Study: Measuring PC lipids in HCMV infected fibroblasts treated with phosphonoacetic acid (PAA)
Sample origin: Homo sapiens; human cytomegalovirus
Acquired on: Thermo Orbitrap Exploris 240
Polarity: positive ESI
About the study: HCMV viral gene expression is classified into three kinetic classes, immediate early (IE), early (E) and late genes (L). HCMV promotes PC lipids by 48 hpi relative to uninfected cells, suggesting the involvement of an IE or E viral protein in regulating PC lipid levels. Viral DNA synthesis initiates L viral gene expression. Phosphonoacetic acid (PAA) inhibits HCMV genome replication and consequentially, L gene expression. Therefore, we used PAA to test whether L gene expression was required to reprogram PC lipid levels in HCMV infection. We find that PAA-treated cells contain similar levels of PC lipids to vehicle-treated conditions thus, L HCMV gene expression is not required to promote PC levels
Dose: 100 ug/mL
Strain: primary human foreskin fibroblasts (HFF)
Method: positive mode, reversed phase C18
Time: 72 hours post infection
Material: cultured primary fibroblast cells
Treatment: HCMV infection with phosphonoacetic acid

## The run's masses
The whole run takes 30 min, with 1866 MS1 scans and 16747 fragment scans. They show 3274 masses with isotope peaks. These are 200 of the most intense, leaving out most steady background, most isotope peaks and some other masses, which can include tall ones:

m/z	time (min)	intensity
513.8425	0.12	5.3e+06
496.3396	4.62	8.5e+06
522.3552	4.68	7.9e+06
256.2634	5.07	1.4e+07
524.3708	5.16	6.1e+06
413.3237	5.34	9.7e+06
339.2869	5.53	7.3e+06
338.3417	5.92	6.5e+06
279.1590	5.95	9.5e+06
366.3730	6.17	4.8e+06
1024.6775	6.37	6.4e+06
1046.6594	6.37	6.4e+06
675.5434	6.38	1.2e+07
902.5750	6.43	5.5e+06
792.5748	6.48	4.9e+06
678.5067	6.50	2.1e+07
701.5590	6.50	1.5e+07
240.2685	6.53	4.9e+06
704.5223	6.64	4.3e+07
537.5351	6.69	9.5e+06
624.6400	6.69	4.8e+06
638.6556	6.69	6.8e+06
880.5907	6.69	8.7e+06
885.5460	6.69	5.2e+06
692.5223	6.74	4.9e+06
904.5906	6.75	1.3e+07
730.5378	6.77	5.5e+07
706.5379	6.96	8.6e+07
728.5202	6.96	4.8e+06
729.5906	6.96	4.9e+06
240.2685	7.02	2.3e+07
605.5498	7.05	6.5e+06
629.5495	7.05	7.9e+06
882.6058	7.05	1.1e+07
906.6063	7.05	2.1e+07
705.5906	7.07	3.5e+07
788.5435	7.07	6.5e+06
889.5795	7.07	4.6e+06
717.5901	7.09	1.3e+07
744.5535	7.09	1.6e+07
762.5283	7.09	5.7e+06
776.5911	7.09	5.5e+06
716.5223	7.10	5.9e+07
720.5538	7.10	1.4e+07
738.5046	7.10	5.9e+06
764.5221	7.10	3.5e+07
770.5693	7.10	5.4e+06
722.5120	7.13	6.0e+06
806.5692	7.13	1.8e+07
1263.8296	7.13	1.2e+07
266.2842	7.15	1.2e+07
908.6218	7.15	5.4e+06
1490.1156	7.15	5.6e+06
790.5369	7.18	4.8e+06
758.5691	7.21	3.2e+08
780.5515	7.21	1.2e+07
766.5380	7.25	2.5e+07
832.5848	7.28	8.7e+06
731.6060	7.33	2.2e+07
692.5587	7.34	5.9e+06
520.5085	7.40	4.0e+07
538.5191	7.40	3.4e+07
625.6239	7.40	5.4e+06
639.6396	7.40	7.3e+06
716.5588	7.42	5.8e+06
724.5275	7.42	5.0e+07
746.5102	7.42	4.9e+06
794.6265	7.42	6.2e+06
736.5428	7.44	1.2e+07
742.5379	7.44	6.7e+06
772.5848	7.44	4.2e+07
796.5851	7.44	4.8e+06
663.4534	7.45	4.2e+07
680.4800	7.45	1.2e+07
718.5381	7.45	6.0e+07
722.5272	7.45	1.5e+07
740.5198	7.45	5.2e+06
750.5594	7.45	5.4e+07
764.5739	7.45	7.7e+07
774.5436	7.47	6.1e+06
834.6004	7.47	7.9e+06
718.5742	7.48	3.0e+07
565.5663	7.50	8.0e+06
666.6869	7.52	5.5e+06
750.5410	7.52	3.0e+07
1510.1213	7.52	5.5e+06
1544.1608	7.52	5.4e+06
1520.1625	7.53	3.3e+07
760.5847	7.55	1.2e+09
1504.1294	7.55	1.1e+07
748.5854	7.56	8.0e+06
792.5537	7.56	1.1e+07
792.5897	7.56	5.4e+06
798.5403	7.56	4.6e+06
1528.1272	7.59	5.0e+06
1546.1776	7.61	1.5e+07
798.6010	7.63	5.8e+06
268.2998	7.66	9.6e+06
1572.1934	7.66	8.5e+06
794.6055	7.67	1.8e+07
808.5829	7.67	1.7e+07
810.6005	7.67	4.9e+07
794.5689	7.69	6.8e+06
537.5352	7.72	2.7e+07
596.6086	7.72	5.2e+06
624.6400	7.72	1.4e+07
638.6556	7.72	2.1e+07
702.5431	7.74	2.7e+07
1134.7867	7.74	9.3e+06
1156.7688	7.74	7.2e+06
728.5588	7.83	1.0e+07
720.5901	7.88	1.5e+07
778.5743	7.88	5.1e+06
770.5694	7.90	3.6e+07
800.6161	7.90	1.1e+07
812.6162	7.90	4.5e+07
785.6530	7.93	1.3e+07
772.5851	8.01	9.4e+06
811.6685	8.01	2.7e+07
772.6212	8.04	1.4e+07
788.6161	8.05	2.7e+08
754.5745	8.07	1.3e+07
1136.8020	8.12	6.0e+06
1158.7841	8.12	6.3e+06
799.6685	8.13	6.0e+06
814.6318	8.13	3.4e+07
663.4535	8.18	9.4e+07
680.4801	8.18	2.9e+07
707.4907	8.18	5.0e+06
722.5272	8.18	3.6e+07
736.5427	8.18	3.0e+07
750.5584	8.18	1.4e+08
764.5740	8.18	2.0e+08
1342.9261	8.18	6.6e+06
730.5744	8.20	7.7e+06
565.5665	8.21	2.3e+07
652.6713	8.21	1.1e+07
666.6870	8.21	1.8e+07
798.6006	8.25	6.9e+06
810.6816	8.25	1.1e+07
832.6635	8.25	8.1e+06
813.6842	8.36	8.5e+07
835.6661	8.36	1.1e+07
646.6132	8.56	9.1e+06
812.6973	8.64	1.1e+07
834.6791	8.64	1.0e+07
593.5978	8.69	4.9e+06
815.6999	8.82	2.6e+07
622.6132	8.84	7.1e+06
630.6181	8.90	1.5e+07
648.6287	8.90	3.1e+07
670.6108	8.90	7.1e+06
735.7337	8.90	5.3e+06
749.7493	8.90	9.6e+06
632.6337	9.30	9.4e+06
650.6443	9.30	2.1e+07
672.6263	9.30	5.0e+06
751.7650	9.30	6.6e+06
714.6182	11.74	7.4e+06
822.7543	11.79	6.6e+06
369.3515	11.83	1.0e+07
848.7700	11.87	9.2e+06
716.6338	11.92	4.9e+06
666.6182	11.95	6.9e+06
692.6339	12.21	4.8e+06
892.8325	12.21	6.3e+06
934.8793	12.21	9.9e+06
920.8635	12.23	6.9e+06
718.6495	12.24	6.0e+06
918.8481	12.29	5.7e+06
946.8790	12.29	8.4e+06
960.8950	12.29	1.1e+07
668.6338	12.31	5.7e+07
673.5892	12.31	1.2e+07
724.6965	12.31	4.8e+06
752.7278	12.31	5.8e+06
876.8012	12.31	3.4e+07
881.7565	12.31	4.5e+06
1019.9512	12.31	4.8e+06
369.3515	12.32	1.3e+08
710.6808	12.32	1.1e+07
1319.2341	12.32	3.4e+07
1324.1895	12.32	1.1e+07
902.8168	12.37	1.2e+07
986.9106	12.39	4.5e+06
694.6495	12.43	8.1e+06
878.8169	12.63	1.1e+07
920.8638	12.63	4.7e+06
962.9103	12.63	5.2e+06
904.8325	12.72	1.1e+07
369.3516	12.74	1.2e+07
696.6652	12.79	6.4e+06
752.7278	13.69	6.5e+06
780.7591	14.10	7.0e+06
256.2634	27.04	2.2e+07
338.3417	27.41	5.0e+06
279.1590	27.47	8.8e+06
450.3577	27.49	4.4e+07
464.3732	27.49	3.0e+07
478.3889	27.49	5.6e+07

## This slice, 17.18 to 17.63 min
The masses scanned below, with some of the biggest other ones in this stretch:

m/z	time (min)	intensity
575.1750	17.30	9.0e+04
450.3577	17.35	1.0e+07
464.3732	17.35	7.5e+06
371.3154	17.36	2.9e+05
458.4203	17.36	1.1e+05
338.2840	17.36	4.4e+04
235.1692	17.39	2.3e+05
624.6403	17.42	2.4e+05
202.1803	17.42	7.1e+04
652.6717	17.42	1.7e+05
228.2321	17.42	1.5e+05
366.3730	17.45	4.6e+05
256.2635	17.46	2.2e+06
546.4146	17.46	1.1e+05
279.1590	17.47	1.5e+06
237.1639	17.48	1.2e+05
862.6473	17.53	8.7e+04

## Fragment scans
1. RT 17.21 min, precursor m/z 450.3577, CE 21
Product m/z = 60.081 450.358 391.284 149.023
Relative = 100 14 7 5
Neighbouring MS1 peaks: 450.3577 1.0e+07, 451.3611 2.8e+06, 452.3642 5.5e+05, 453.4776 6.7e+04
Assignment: Composition C27H48NO4+; not identified further. Confidence 0.97.
Annotated peaks:
  m/z 60.081 C3H10N+
  m/z 149.023 C8H5O3+
  m/z 391.284 C24H39O4+ (loss of C3H9N)
  m/z 450.358 precursor

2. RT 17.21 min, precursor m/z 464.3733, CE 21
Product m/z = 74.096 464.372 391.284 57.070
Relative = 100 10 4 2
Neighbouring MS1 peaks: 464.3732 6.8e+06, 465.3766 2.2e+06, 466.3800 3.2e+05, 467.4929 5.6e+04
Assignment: Best ion formula, uncertain: C28H50NO4+. Confidence 0.78.
Annotated peaks:
  m/z 74.096 C4H12N+
  m/z 464.372 precursor

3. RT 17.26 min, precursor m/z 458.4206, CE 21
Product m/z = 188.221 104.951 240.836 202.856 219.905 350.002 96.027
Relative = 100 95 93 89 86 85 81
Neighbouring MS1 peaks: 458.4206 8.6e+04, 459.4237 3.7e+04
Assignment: Best ion formula, uncertain: C27H56NO4+. This scan alone may not settle the call. Much of the strong signal is not assigned to this ion.

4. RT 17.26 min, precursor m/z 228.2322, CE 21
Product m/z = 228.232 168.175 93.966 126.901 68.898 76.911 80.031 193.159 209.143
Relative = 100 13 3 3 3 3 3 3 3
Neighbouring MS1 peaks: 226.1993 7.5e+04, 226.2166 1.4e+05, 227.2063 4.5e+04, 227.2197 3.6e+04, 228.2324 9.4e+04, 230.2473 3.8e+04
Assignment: Best ion formula, uncertain: C14H30NO+.

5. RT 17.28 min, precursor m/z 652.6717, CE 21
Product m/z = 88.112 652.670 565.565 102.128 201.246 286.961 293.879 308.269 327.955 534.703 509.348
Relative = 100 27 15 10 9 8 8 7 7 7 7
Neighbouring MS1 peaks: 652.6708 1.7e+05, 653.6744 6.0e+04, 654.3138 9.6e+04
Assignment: Formula candidates: C41H86N3O2+, score 0.42.

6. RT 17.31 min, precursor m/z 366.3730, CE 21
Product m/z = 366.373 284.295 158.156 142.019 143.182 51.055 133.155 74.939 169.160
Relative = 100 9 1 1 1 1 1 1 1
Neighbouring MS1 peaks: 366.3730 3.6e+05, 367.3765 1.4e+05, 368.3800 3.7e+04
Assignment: Best ion formula, uncertain: C24H48NO+. Confidence 0.72.
Chance of each structure for C24H47NO [M+H]+:
  N-cyclohexyloctadecanamide, CCCCCCCCCCCCCCCCCC(=O)NC1CCCCC1 (0.13)
  something else (0.87)
Annotated peaks:
  m/z 284.295 C18H38NO+ (loss of C6H10)
  m/z 366.373 precursor

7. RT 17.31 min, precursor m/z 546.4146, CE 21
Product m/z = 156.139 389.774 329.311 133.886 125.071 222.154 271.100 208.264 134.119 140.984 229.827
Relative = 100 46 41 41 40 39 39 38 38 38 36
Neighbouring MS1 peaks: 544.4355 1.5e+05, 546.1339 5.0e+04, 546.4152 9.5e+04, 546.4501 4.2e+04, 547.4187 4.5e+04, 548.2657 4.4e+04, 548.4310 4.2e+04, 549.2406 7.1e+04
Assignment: Best ion formula, uncertain: C33H56NO5+. This scan alone may not settle the call.

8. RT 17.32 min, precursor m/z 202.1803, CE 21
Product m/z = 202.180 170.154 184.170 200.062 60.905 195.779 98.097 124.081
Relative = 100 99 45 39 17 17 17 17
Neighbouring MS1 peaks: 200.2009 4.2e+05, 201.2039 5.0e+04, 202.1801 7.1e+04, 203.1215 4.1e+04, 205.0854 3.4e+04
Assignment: Likely formula C11H23NO2 ([M+H]+, ion C11H24NO2+). Confidence 0.92.
Chance of each structure for C11H23NO2 [M+H]+:
  11-aminoundecanoicacid, NCCCCCCCCCCC(=O)O (0.10)
  something else (0.90)
Annotated peaks:
  m/z 98.097 C6H12N+ (loss of C5H12O2)
  m/z 170.154 C10H20NO+ (loss of CH4O)
  m/z 184.170 C11H22NO+ (loss of H2O)
  m/z 202.180 precursor

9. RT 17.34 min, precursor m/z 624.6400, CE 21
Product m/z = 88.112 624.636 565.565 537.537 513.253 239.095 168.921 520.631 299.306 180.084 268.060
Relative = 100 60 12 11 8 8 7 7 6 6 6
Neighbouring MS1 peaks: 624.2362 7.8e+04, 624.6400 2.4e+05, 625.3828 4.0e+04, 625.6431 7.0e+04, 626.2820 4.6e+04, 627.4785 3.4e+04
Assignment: Formula candidates: C39H82N3O2+, score 0.38.

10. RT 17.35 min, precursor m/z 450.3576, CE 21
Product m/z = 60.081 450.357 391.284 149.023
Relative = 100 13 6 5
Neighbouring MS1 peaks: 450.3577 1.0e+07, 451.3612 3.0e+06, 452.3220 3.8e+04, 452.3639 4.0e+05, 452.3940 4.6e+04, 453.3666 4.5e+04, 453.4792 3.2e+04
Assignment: Composition C27H48NO4+; not identified further. Confidence 0.97.
Annotated peaks:
  m/z 60.081 C3H10N+
  m/z 149.023 C8H5O3+
  m/z 391.284 C24H39O4+ (loss of C3H9N)
  m/z 450.357 precursor

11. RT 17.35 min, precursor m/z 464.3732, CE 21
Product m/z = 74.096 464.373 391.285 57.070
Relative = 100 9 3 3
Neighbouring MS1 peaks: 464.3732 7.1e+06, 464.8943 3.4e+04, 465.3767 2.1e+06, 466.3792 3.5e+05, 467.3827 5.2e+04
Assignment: Best ion formula, uncertain: C28H50NO4+. Confidence 0.78.
Annotated peaks:
  m/z 74.096 C4H12N+
  m/z 464.373 precursor

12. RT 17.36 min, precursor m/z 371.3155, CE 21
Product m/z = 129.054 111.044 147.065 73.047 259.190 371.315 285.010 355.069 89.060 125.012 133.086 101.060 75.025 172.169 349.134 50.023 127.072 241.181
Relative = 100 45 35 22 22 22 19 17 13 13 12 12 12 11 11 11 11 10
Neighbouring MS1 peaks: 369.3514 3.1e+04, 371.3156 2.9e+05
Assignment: Likely Di(2-ethylhexyl) adipate, CCCCC(CC)COC(=O)CCCCC(=O)OCC(CC)CCCC (C22H42O4, [M+H]+). Confidence 0.87.
Chance of each structure for C22H42O4 [M+H]+:
  Di(2-ethylhexyl) adipate, CCCCC(CC)COC(=O)CCCCC(=O)OCC(CC)CCCC (0.87)
  Dioctyl adipate, CCCCCCCCOC(=O)CCCCC(=O)OCCCCCCCC (0.03)
  something else (0.10)
Annotated peaks:
  m/z 101.060 C5H9O2+
  m/z 111.044 C6H7O2+
  m/z 129.054 C6H9O3+
  m/z 147.065 C6H11O4+
  m/z 259.190 C14H27O4+ from *OC(=O)CCCCC(=O)OCC(CC)CCCC
  m/z 371.315 precursor

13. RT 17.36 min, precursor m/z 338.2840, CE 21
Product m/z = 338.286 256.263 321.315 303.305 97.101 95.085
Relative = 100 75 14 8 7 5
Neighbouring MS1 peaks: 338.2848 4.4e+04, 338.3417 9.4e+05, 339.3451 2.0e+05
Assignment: Unknown. The spectrum may be mixed.

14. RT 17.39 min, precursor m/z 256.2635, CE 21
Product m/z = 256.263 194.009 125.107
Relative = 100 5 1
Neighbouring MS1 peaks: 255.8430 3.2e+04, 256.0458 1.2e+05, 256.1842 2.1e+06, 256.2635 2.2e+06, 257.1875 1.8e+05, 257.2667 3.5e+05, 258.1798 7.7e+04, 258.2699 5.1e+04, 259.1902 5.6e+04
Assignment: Composition C16H34NO+; not identified further. Possibly formed in the source. The spectrum may be mixed.

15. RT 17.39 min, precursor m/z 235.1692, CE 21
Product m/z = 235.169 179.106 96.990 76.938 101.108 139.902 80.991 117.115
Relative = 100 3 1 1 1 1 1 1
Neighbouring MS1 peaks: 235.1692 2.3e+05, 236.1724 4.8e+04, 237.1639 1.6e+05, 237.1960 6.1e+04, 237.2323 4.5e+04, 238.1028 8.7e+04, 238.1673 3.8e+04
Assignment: Best ion formula, uncertain: C15H23O2+.

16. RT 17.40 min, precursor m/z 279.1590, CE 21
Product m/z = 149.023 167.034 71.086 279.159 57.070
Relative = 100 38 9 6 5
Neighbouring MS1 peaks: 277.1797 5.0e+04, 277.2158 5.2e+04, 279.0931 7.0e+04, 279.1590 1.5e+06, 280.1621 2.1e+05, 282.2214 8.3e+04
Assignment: Tentatively MEHP, CCCCC(CC)COC(=O)c1ccccc1C(=O)O (C16H22O4, [M+H]+). Confidence 0.67.
Chance of each structure for C16H22O4 [M+H]+:
  MEHP, CCCCC(CC)COC(=O)c1ccccc1C(=O)O (0.67)
  Octyl hydrogen phthalate, CCCCCCCCOC(=O)c1ccccc1C(=O)O (0.04)
  something else (0.29)
Annotated peaks:
  m/z 57.070 C4H9+
  m/z 71.086 C5H11+
  m/z 149.023 C8H5O3+ (loss of C8H18O)
  m/z 167.034 C8H7O4+ (loss of C8H16)
  m/z 279.159 precursor

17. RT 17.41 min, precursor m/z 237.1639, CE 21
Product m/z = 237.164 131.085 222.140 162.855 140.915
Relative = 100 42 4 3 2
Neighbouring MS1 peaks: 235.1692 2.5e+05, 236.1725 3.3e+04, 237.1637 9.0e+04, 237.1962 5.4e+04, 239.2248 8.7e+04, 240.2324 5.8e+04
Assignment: Composition C18H21+; not identified further. Confidence 0.92.
Annotated peaks:
  m/z 131.085 C10H11+ (loss of C8H10)
  m/z 237.164 precursor

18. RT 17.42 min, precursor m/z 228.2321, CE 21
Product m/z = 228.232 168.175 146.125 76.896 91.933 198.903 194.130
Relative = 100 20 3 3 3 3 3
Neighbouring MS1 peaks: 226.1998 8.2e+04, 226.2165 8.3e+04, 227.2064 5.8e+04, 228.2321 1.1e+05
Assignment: Best ion formula, uncertain: C14H30NO+. Confidence 0.77.
Annotated peaks:
  m/z 168.175 C11H22N+ (loss of C3H8O)
  m/z 228.232 precursor

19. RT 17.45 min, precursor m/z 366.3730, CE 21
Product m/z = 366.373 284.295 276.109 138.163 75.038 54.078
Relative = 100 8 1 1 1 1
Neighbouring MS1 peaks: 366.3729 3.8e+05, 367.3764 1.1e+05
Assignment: Composition C24H48NO+; not identified further. Confidence 0.91.
Chance of each structure for C24H47NO [M+H]+:
  N-cyclohexyloctadecanamide, CCCCCCCCCCCCCCCCCC(=O)NC1CCCCC1 (0.14)
  something else (0.86)
Annotated peaks:
  m/z 284.295 C18H38NO+ (loss of C6H10)
  m/z 366.373 precursor

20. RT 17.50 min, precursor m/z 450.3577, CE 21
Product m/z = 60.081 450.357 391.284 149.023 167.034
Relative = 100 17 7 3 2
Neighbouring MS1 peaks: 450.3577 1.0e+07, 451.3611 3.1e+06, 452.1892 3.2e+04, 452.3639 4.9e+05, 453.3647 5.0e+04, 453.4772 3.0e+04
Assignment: Composition C27H48NO4+; not identified further. Confidence 0.97.
Annotated peaks:
  m/z 60.081 C3H10N+
  m/z 391.284 C24H39O4+ (loss of C3H9N)
  m/z 450.357 precursor

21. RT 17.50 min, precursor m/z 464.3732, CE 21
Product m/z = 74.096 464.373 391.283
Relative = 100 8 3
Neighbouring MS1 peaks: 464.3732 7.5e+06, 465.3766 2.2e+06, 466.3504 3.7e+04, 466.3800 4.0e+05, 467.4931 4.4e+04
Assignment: Best ion formula, uncertain: C28H50NO4+. Confidence 0.71.
Annotated peaks:
  m/z 74.096 C4H12N+
  m/z 464.373 precursor

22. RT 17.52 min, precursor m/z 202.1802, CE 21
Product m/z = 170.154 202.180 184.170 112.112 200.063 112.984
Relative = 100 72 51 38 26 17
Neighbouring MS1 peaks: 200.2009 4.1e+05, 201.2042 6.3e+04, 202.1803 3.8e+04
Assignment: Likely formula C11H23NO2 ([M+H]+, ion C11H24NO2+). Confidence 0.97.
Chance of each structure for C11H23NO2 [M+H]+:
  11-aminoundecanoicacid, NCCCCCCCCCCC(=O)O (0.11)
  something else (0.89)
Annotated peaks:
  m/z 112.112 C7H14N+ (loss of C4H10O2)
  m/z 170.154 C10H20NO+ (loss of CH4O)
  m/z 184.170 C11H22NO+ (loss of H2O)
  m/z 202.180 precursor

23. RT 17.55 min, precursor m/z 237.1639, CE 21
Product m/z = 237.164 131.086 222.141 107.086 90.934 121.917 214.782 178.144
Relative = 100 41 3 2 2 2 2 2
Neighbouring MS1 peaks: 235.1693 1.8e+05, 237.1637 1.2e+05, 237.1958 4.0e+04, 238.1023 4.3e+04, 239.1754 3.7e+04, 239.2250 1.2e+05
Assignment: Composition C18H21+; not identified further. Confidence 0.99.
Annotated peaks:
  m/z 107.086 C8H11+ (loss of C10H10)
  m/z 131.086 C10H11+ (loss of C8H10)
  m/z 237.164 precursor

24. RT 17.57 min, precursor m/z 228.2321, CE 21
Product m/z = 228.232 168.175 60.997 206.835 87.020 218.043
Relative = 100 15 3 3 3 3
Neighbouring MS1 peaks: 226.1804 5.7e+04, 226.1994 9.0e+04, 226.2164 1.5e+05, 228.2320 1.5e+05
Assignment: Best ion formula, uncertain: C14H30NO+. Confidence 0.83.
Annotated peaks:
  m/z 168.175 C11H22N+ (loss of C3H8O)
  m/z 228.232 precursor

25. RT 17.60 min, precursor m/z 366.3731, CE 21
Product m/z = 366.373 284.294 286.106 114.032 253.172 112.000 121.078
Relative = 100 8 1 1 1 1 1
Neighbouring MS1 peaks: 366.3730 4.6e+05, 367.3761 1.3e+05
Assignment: Best ion formula, uncertain: C24H48NO+. Confidence 0.83.
Chance of each structure for C24H47NO [M+H]+:
  N-cyclohexyloctadecanamide, CCCCCCCCCCCCCCCCCC(=O)NC1CCCCC1 (0.12)
  something else (0.88)
Annotated peaks:
  m/z 284.294 C18H38NO+ (loss of C6H10)
  m/z 366.373 precursor

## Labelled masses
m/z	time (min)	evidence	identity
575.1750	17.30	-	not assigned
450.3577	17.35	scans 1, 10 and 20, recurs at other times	C27H48NO4+ (perhaps background, or a peak's tail)
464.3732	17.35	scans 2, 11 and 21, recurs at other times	tentatively C28H50NO4+ (perhaps background, or a peak's tail)
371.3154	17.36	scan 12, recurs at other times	likely Di(2-ethylhexyl) adipate, C22H42O4 [M+H]+, usually a lab contaminant (perhaps background, or a peak's tail)
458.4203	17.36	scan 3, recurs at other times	tentatively C27H56NO4+ (the spectrum may be mixed) (perhaps background, or a peak's tail)
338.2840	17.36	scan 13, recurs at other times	not assigned (perhaps background, or a peak's tail)
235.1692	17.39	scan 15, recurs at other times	tentatively C15H23O2+ (perhaps background, or a peak's tail)
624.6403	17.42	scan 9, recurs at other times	not assigned (perhaps background, or a peak's tail)
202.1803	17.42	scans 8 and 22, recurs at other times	probably C11H23NO2 [M+H]+ (perhaps background, or a peak's tail)
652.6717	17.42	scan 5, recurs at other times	not assigned (perhaps background, or a peak's tail)
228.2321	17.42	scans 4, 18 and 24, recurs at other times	tentatively C14H30NO+ (perhaps background, or a peak's tail)
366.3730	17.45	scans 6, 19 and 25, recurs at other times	tentatively C24H48NO+ (perhaps background, or a peak's tail)
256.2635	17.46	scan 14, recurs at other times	probably C16H34NO+ (the spectrum may be mixed) (perhaps background, or a peak's tail)
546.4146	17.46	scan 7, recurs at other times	tentatively C33H56NO5+ (perhaps background, or a peak's tail)
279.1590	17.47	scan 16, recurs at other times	tentatively MEHP, C16H22O4 [M+H]+, usually a lab contaminant (perhaps background, or a peak's tail)
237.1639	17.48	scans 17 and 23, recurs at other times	C18H21+ (perhaps background, or a peak's tail)
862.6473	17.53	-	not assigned